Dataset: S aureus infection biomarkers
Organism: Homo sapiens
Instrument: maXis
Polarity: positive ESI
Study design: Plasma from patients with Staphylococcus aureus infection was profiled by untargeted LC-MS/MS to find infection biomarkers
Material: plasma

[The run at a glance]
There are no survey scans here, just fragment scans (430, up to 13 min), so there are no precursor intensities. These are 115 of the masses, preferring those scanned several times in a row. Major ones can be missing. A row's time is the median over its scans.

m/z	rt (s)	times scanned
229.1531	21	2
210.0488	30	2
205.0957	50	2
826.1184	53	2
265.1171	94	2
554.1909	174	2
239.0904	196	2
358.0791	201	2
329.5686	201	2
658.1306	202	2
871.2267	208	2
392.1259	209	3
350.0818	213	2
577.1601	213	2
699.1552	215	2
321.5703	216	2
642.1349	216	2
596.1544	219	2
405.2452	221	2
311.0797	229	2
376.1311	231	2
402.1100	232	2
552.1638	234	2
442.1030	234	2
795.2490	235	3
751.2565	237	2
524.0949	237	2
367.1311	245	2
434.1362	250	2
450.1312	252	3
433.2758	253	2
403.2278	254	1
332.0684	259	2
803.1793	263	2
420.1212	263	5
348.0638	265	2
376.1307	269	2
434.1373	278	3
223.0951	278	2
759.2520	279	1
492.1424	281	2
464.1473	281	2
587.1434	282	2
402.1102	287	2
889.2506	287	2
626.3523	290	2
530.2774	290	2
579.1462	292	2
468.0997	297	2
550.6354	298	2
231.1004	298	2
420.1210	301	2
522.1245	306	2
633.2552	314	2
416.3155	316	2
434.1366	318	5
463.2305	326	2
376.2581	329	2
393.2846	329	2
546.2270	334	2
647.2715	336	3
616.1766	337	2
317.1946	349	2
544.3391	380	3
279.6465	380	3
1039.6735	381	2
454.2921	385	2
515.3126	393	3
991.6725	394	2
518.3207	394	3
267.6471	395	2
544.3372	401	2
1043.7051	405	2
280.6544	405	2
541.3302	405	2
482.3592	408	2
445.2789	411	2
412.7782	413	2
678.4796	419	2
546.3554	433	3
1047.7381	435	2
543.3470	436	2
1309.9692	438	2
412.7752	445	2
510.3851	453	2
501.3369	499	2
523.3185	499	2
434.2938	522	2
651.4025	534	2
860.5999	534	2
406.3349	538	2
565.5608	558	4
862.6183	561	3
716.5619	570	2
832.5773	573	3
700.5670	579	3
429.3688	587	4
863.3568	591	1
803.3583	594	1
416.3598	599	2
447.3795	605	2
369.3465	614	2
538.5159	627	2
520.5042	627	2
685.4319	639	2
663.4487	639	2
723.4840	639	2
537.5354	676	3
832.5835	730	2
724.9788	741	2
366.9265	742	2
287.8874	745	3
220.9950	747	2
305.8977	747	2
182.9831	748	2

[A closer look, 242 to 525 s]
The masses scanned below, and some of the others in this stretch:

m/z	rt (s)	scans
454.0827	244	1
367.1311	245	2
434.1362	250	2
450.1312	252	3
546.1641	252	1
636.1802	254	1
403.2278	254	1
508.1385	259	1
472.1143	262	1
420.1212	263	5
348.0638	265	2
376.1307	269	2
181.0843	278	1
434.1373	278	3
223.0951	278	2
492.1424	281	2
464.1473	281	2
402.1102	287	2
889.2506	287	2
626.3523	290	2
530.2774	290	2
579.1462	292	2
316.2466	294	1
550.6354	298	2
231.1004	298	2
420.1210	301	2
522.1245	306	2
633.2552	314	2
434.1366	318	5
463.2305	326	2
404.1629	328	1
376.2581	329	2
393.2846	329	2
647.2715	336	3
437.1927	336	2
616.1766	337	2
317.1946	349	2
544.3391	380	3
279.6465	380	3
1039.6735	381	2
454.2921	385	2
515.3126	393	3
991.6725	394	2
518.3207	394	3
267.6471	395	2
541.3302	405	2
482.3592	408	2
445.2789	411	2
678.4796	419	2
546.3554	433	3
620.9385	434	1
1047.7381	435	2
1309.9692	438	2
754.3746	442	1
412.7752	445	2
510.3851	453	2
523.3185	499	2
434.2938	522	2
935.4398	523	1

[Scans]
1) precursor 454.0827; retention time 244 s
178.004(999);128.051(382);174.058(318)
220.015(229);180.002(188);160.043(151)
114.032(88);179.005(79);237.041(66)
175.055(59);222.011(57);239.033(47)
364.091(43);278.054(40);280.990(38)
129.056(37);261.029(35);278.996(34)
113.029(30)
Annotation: [M+H]+ of C19H20ClN3O6S; best candidate, uncertain: Cc1onc(-c2ccccc2Cl)c1C(=O)NC(C(=O)O)C1NC(C(=O)O)C(C)(C)S1. Class: Carboxylic acids and derivatives.
Peaks: 128.051 C6H10NS+; 160.043 C6H10NO2S+; 174.058 C7H12NO2S+; 175.055 C11H11S+
Structure candidates for C19H20ClN3O6S [M+H]+, most likely first: 0.61 Cc1onc(-c2ccccc2Cl)c1C(=O)NC(C(=O)O)C1NC(C(=O)O)C(C)(C)S1; 0.39 something else

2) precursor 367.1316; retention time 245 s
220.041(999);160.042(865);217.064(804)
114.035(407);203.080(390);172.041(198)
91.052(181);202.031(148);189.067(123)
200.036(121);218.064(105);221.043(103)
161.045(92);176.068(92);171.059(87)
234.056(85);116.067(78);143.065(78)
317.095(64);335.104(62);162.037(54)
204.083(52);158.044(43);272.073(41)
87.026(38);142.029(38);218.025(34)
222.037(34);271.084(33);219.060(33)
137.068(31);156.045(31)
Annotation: C17H23N2O5S+; most likely C17H22N2O5S as [M+H]+. No structure assigned.
Peaks: 91.052 C7H7+; 114.035 C5H8NS+; 158.044 C6H8NO4+; 160.042 C6H10NO2S+; 171.059 C7H11N2OS+; 172.041 C7H10NO2S+; 176.068 C10H10NO2+; 200.036 C8H10NO3S+; 202.031 C11H8NOS+; 203.080 C11H11N2O2+; 220.041 C11H10NO2S+; 234.056 C12H12NO2S+; 272.073 C15H14NO2S+; 317.095 C16H17N2O3S+; 335.104 C16H19N2O4S+ loss of CH4O
Structure candidates for C17H22N2O5S [M+H]+, most likely first: 0.47 COC(=O)C(NC(=O)Cc1ccccc1)C1NC(C(=O)O)C(C)(C)S1; 0.53 something else

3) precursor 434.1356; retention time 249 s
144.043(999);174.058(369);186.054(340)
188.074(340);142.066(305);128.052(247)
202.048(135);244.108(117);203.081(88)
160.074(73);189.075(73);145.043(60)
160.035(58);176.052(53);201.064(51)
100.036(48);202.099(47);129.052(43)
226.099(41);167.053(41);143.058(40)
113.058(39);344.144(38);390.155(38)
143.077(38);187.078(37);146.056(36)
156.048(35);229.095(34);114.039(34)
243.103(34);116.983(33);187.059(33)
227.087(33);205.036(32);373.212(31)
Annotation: Best ion formula, uncertain: C20H24N3O6S+.
Peaks: 128.052 C6H10NS+; 144.043 C9H6NO+; 145.043 C5H9N2OS+; 160.074 C10H10NO+; 174.058 C7H12NO2S+; 188.074 C8H14NO2S+; 201.064 C11H9N2O2+; 202.099 C8H16N3OS+; 203.081 C11H11N2O2+
Structure candidates for C20H23N3O6S [M+H]+, most likely first: 0.12 COC(=O)C1NC(C(NC(=O)c2c(-c3ccccc3)noc2C)C(=O)O)SC1(C)C (in silico); 0.06 Cc1onc(-c2ccccc2)c1C(=O)NC(C(=O)O)C1SC(C)(C)C(C(=O)O)N1C (in silico); 0.82 something else

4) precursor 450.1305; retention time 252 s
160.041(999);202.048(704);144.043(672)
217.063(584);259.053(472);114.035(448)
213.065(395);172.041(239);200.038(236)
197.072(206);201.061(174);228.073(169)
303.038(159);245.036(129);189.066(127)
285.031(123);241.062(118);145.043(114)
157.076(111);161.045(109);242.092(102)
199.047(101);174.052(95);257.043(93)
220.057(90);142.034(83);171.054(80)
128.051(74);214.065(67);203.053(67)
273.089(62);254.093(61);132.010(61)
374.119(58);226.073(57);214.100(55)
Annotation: C20H24N3O7S+; most likely C20H23N3O7S as [M+H]+. No structure assigned. Class: Carboxylic acids and derivatives.
Peaks: 128.051 C6H10NS+; 132.010 C4H6NO2S+; 142.034 C2H8NO6+; 144.043 C9H6NO+; 145.043 C5H9N2OS+; 157.076 C10H9N2+; 160.041 C6H10NO2S+; 171.054 C10H7N2O+; 172.041 C7H10NO2S+; 174.052 C10H8NO2+; 200.038 C8H10NO3S+; 213.065 C12H9N2O2+; 220.057 C11H10NO4+; 226.073 C7H16NO5S+; 285.031 C14H9N2O3S+
Structure candidates for C20H23N3O7S [M+H]+, most likely first: 0.15 COC(=O)C(NC(=O)c1c(-c2ccccc2)noc1CO)C1NC(C(=O)O)C(C)(C)S1 (in silico); 0.85 something else

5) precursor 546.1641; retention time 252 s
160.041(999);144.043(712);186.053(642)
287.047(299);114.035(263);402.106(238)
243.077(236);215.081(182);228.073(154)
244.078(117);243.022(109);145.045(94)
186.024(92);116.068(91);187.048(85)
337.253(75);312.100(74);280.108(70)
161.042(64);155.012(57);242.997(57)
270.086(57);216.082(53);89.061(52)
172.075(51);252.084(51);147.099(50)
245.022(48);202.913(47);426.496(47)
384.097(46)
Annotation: Best ion formula, uncertain: C24H28N5O8S+.
Peaks: 114.035 C5H8NS+; 144.043 C9H6NO+; 147.099 C7H15O3+; 160.041 C6H10NO2S+; 172.075 C11H10NO+
Structure candidates for C24H27N5O8S [M+H]+, most likely first: 0.13 Cc1onc(-c2ccccc2)c1C(=O)NC1C(=O)N2C1SC(C)(C)C2C(=O)NC(C(=O)O)C(O)CC(N)=O (in silico); 0.87 something else

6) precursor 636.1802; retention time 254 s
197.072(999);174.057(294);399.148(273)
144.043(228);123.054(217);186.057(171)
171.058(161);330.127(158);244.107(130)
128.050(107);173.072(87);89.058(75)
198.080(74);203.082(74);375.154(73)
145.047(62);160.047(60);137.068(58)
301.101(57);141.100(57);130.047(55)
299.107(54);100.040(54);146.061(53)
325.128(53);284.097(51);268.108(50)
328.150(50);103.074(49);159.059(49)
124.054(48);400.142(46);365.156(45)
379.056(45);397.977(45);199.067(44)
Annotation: Fragments with one fitting formula: 100.040 C4H6NO2+, 89.058 C4H9O2+.

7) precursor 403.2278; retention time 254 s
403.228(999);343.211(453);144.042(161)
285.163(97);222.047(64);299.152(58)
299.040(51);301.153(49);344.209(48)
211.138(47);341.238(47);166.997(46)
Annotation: C18H36NaO8+; most likely C18H36O8 as [M+Na]+. No structure assigned. This scan alone may not settle the call.
Peaks: 285.163 C13H26NaO5+; 343.211 C18H31O6+; 403.228 C18H36NaO8+ precursor

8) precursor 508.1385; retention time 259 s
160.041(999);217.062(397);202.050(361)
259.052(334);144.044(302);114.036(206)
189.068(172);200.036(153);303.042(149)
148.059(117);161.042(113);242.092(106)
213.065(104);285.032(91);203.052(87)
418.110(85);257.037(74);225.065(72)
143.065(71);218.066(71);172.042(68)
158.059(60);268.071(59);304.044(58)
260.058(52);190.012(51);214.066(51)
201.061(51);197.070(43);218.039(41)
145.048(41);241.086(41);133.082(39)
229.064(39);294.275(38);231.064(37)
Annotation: Formula candidates: C25H27NNaO7S+, score 0.15.

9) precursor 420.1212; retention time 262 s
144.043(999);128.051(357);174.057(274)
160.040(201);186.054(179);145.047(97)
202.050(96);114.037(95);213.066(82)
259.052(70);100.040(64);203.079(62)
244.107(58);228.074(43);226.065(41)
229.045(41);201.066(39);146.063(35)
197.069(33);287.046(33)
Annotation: Likely Cc1onc(-c2ccccc2)c1C(=O)NC(C(=O)O)C1NC(C(=O)O)C(C)(C)S1 (C19H21N3O6S, [M+H]+).
Peaks: 100.040 C4H6NO2+; 114.037 C5H8NS+; 128.051 C6H10NS+; 144.043 C9H6NO+; 160.040 C6H10NO2S+ from *C1NC(C(=O)O)C(C)(C)S1; 174.057 C7H12NO2S+; 203.079 C11H11N2O2+ from *NC(=O)c1c(-c2ccccc2)noc1C; 228.074 C12H10N3O2+; 259.052 C13H11N2O2S+
Structure candidates for C19H21N3O6S [M+H]+, most likely first: 0.84 Cc1onc(-c2ccccc2)c1C(=O)NC(C(=O)O)C1NC(C(=O)O)C(C)(C)S1; 0.16 something else

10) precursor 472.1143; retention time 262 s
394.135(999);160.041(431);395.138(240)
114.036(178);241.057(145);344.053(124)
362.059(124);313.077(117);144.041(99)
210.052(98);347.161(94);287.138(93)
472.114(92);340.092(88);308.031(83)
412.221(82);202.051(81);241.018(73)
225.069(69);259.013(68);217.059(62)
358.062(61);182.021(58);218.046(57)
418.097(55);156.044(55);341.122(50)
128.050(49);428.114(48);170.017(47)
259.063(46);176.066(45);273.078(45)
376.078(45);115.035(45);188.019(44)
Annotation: C20H23N3NaO7S+; most likely C20H23N3O7S as [M+Na]+. No structure assigned. Another ion of the same compound would help confirm this.
Peaks: 114.036 C5H8NS+; 115.035 C3H8NaO3+; 144.041 C7H7NNaO+; 241.018 C10H6N2NaO4+; 259.063 C11H15O5S+; 273.078 C12H17O5S+; 347.161 C18H23N2O5+; 394.135 C19H21N3NaO5+ loss of CH2O2S; 472.114 C20H23N3NaO7S+ precursor

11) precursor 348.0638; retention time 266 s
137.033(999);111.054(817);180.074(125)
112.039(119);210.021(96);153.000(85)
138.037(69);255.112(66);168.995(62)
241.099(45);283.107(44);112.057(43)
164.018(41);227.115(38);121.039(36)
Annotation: [M+H]+ of C15H13N3O5S; best candidate, uncertain: 5'-Hydroxypiroxicam, CN1C(C(=O)Nc2ccc(O)cn2)=C(O)c2ccccc2S1(=O)=O.
Peaks: 111.054 C5H7N2O+; 112.039 C5H6NO2+; 137.033 C6H5N2O2+; 153.000 C7H5O2S+; 168.995 C7H5O3S+; 180.074 C8H10N3O2+; 210.021 C9H8NO3S+
Structure candidates for C15H13N3O5S [M+H]+, most likely first: 0.53 5'-Hydroxypiroxicam, CN1C(C(=O)Nc2ccc(O)cn2)=C(O)c2ccccc2S1(=O)=O; 0.19 CN1C(C(=O)Nc2ncccc2O)=C(O)c2ccccc2S1(=O)=O; 0.06 CN1C(C(=O)N=c2ccccn2O)=C(O)c2ccccc2S1(=O)=O; 0.04 CN1C(C(=O)Nc2cc(=O)cc[nH]2)=C(O)c2ccccc2S1(=O)=O; 0.18 something else

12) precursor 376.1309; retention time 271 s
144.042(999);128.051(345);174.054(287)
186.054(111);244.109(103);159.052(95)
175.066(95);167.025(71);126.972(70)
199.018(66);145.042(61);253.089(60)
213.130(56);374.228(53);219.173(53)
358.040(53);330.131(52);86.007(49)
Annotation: Tentatively Cc1onc(-c2ccccc2)c1C(=O)NCC1NC(C(=O)O)C(C)(C)S1 or a related isomer (C18H21N3O4S, [M+H]+).
Peaks: 86.007 C3H4NS+; 128.051 C6H10NS+; 144.042 C9H6NO+; 167.025 C7H7N2OS+; 174.054 C10H8NO2+
Structure candidates for C18H21N3O4S [M+H]+, most likely first: 0.43 Cc1onc(-c2ccccc2)c1C(=O)NCC1NC(C(=O)O)C(C)(C)S1; 0.57 something else

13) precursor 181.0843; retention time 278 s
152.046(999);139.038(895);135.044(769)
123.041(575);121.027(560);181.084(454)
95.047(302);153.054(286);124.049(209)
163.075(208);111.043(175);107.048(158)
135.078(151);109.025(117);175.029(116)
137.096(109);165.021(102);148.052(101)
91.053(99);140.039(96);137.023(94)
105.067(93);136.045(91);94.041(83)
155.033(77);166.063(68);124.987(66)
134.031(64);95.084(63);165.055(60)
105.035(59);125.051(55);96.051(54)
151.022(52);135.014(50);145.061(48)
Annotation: The ion is C10H13O3+. May be an in-source fragment.
Peaks: 91.053 C7H7+ loss of C3H6O3; 95.047 C6H7O+ loss of C4H6O2; 95.084 C7H11+ loss of C3H2O3; 107.048 C7H7O+ loss of C3H6O2; 111.043 C6H7O2+ loss of C4H6O; 121.027 C7H5O2+ loss of C3H8O; 135.044 C8H7O2+ loss of C2H6O; 135.078 C9H11O+ loss of CH2O2; 137.023 C7H5O3+ loss of C3H8; 137.096 C9H13O+ loss of CO2; 139.038 C7H7O3+ loss of C3H6; 153.054 C8H9O3+ loss of C2H4; 163.075 C10H11O2+ loss of H2O; 165.055 C9H9O3+ loss of CH4; 181.084 C10H13O3+ precursor

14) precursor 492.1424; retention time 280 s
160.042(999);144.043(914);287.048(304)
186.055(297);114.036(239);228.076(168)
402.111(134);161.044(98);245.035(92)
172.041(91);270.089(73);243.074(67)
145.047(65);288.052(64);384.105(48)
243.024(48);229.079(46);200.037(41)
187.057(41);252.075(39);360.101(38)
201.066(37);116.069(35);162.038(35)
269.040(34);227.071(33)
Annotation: Best ion formula, uncertain: C22H26N3O8S+.
Peaks: 114.036 C5H8NS+; 144.043 C9H6NO+; 160.042 C6H10NO2S+; 172.041 C7H10NO2S+; 243.074 C13H11N2O3+

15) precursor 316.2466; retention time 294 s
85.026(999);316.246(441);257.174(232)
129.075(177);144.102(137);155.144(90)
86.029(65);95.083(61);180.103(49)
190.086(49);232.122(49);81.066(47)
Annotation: Tentative: CAR 10:0 (C17H33NO4, [M+H]+).
Peaks: 85.026 C4H5O2+; 95.083 C7H11+; 144.102 C7H14NO2+; 155.144 C10H19O+; 257.174 C14H25O4+ loss of C3H9N; 316.246 C17H34NO4+ precursor

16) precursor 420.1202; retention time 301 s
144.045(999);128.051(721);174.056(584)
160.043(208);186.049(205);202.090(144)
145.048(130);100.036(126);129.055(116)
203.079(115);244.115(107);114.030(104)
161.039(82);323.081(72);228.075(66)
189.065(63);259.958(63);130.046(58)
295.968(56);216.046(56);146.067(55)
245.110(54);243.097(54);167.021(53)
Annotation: Likely Cc1onc(-c2ccccc2)c1C(=O)NC(C(=O)O)C1NC(C(=O)O)C(C)(C)S1 (C19H21N3O6S, [M+H]+).
Peaks: 128.051 C6H10NS+; 160.043 C6H10NO2S+ from *C1NC(C(=O)O)C(C)(C)S1; 174.056 C7H12NO2S+; 186.049 C6H8N3O4+; 189.065 C10H9N2O2+; 202.090 C9H16NO2S+; 203.079 C11H11N2O2+ from *NC(=O)c1c(-c2ccccc2)noc1C; 228.075 C12H10N3O2+; 323.081 C18H15N2O2S+
Structure candidates for C19H21N3O6S [M+H]+, most likely first: 0.83 Cc1onc(-c2ccccc2)c1C(=O)NC(C(=O)O)C1NC(C(=O)O)C(C)(C)S1; 0.17 something else

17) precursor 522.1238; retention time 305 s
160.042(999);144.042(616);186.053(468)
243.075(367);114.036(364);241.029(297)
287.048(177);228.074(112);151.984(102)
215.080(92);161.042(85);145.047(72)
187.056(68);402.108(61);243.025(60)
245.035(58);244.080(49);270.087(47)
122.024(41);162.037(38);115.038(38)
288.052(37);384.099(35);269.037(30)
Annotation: Formula candidates: C15H30N3O13P2+, score 0.25.

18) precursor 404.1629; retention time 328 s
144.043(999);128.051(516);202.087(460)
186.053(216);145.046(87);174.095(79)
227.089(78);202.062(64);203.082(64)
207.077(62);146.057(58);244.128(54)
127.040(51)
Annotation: Best ion formula, uncertain: C20H26N3O4S+.
Peaks: 127.040 C6H7O3+; 128.051 C6H10NS+; 144.043 C9H6NO+; 174.095 C8H16NOS+; 202.087 C9H16NO2S+; 227.089 C15H15S+; 244.128 C10H18N3O4+
Structure candidates for C20H25N3O4S [M+H]+, most likely first: 0.17 CCOC(=O)C1NC(CNC(=O)c2c(-c3ccccc3)noc2C)SC1(C)C (in silico); 0.83 something else

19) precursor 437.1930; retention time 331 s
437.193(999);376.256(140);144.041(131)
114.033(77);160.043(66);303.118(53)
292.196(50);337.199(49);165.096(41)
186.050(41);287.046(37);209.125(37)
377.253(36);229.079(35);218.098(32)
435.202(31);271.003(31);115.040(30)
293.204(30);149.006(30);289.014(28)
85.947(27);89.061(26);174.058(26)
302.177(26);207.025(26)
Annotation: The ion is C24H30NaO6+. Another ion of the same compound would help confirm this.

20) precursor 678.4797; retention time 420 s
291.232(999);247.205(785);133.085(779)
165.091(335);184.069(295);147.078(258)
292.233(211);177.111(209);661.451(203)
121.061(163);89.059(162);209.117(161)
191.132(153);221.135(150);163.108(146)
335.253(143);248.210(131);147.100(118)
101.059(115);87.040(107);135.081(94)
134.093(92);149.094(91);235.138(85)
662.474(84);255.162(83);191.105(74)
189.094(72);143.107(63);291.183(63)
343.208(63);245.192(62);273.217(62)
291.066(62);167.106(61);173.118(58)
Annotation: Best ion formula, uncertain: C35H68NO11+. This scan alone may not settle the call.
Peaks: 89.059 C4H9O2+; 101.059 C5H9O2+; 133.085 C6H13O3+; 135.081 C9H11O+; 143.107 C8H15O2+; 147.078 C10H11O+; 147.100 C7H15O3+; 149.094 C10H13O+; 165.091 C10H13O2+; 167.106 C10H15O2+; 173.118 C9H17O3+; 177.111 C8H17O4+; 191.105 C12H15O2+; 209.117 C12H17O3+; 221.135 C10H21O5+; 247.205 C17H27O+; 273.217 C19H29O+; 291.232 C19H31O2+; 335.253 C21H35O3+; 343.208 C18H31O6+; 661.451 C35H65O11+ loss of NH3
Structure candidates for C35H64O11 [M+NH4]+, most likely first: 0.17 CCCCCCCCCc1ccc(OCCOCCOCCOCCOCCOCCOCCOCCOCCOCCO)cc1; 0.10 CCCCCCC(C)(C)c1ccc(OCCOCCOCCOCCOCCOCCOCCOCCOCCOCCO)cc1; 0.73 something else

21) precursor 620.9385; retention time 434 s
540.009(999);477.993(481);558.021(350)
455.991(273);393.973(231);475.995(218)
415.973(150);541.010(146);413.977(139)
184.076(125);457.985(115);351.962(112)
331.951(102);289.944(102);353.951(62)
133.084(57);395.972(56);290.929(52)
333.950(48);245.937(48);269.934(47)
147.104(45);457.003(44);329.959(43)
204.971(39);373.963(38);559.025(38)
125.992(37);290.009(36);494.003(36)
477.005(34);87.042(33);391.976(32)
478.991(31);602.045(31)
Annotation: Likely inorganic or metal-containing ion.

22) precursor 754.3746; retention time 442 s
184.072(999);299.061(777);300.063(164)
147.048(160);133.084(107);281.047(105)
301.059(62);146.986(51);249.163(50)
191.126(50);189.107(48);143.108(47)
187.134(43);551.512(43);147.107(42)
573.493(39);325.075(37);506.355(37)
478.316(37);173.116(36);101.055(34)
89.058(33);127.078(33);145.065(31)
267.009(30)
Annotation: Likely siloxane background ion. This scan alone may not settle the call.

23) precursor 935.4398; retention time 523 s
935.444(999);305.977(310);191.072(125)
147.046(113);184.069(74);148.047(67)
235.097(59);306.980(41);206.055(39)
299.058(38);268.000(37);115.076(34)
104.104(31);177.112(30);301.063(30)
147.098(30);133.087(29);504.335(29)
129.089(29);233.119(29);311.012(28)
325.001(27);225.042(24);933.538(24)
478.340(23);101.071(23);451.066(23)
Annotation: Fragments with one fitting formula: 115.076 C6H11O2+, 101.071 C4H9N2O+.

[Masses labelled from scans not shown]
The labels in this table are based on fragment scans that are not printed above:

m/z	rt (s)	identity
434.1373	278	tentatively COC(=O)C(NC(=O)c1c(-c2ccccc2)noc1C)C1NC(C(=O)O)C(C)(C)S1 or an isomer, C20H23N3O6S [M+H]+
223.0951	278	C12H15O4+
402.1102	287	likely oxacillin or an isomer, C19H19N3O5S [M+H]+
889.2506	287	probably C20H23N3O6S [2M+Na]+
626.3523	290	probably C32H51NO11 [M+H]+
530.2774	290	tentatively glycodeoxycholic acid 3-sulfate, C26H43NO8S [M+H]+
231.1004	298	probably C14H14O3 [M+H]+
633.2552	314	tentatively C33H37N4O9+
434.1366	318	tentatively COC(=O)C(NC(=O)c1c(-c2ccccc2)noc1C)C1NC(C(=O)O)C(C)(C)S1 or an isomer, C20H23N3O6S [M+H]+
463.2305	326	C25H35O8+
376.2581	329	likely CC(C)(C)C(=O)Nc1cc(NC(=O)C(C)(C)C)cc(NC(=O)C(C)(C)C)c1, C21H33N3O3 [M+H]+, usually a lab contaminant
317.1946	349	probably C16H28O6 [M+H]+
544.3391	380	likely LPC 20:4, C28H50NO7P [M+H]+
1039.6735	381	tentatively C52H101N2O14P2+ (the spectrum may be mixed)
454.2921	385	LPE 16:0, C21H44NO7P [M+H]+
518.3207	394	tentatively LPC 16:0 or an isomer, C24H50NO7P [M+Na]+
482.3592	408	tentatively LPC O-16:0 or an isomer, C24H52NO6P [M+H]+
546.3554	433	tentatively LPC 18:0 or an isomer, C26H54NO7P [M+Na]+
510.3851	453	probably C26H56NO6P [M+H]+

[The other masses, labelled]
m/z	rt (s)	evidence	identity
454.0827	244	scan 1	tentatively Cc1onc(-c2ccccc2Cl)c1C(=O)NC(C(=O)O)C1NC(C(=O)O)C(C)(C)S1, C19H20ClN3O6S [M+H]+
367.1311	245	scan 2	probably C17H22N2O5S [M+H]+
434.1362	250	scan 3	tentatively C20H24N3O6S+
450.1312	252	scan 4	probably C20H23N3O7S [M+H]+
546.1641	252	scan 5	tentatively C24H28N5O8S+
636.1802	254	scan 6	unknown
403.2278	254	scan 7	probably C18H36O8 [M+Na]+
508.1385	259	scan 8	unknown
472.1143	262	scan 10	probably C20H23N3O7S [M+Na]+
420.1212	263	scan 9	likely Cc1onc(-c2ccccc2)c1C(=O)NC(C(=O)O)C1NC(C(=O)O)C(C)(C)S1, C19H21N3O6S [M+H]+
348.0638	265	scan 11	tentatively 5'-Hydroxypiroxicam, C15H13N3O5S [M+H]+
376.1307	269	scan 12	tentatively Cc1onc(-c2ccccc2)c1C(=O)NCC1NC(C(=O)O)C(C)(C)S1 or an isomer, C18H21N3O4S [M+H]+
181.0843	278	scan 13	C10H13O3+
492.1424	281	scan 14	tentatively C22H26N3O8S+
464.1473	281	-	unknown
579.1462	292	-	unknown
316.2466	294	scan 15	tentatively CAR 10:0 or an isomer, C17H33NO4 [M+H]+
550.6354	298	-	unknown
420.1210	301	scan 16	likely Cc1onc(-c2ccccc2)c1C(=O)NC(C(=O)O)C1NC(C(=O)O)C(C)(C)S1, C19H21N3O6S [M+H]+
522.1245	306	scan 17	unknown
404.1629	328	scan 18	tentatively C20H26N3O4S+
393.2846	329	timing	probably [M+NH4]+ of the molecule that gives 376.2581 (C21H33N3O3), usually a lab contaminant
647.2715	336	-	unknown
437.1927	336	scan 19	probably C24H30NaO6+
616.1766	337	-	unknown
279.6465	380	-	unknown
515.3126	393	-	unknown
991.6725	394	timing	probably [2M+H]+ of the molecule that gives 518.3207 (tentatively LPC 16:0 or an isomer)
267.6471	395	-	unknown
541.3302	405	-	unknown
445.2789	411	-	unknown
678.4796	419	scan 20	tentatively C35H68NO11+
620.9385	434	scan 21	probably an inorganic or metal-containing ion
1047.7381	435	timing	probably [2M+H]+ of the molecule that gives 546.3554 (tentatively LPC 18:0 or an isomer)
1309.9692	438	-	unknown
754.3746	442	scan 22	probably a siloxane background ion
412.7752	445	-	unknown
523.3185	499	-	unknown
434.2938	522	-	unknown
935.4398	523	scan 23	unknown

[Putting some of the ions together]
- At 329 s, 2 masses probably come from one molecule, likely CC(C)(C)C(=O)Nc1cc(NC(=O)C(C)(C)C)cc(NC(=O)C(C)(C)C)c1 (C21H33N3O3), usually a lab contaminant: 376.2581 [M+H]+ and 393.2846 [M+NH4]+.
- At 394 s, 2 masses probably come from one molecule, tentatively LPC 16:0 or an isomer (C24H50NO7P): 518.3207 [M+Na]+ and 991.6725 [2M+H]+.
- At 433 s, 2 masses probably come from one molecule, tentatively LPC 18:0 or an isomer (C26H54NO7P): 546.3554 [M+Na]+ and 1047.7381 [2M+H]+.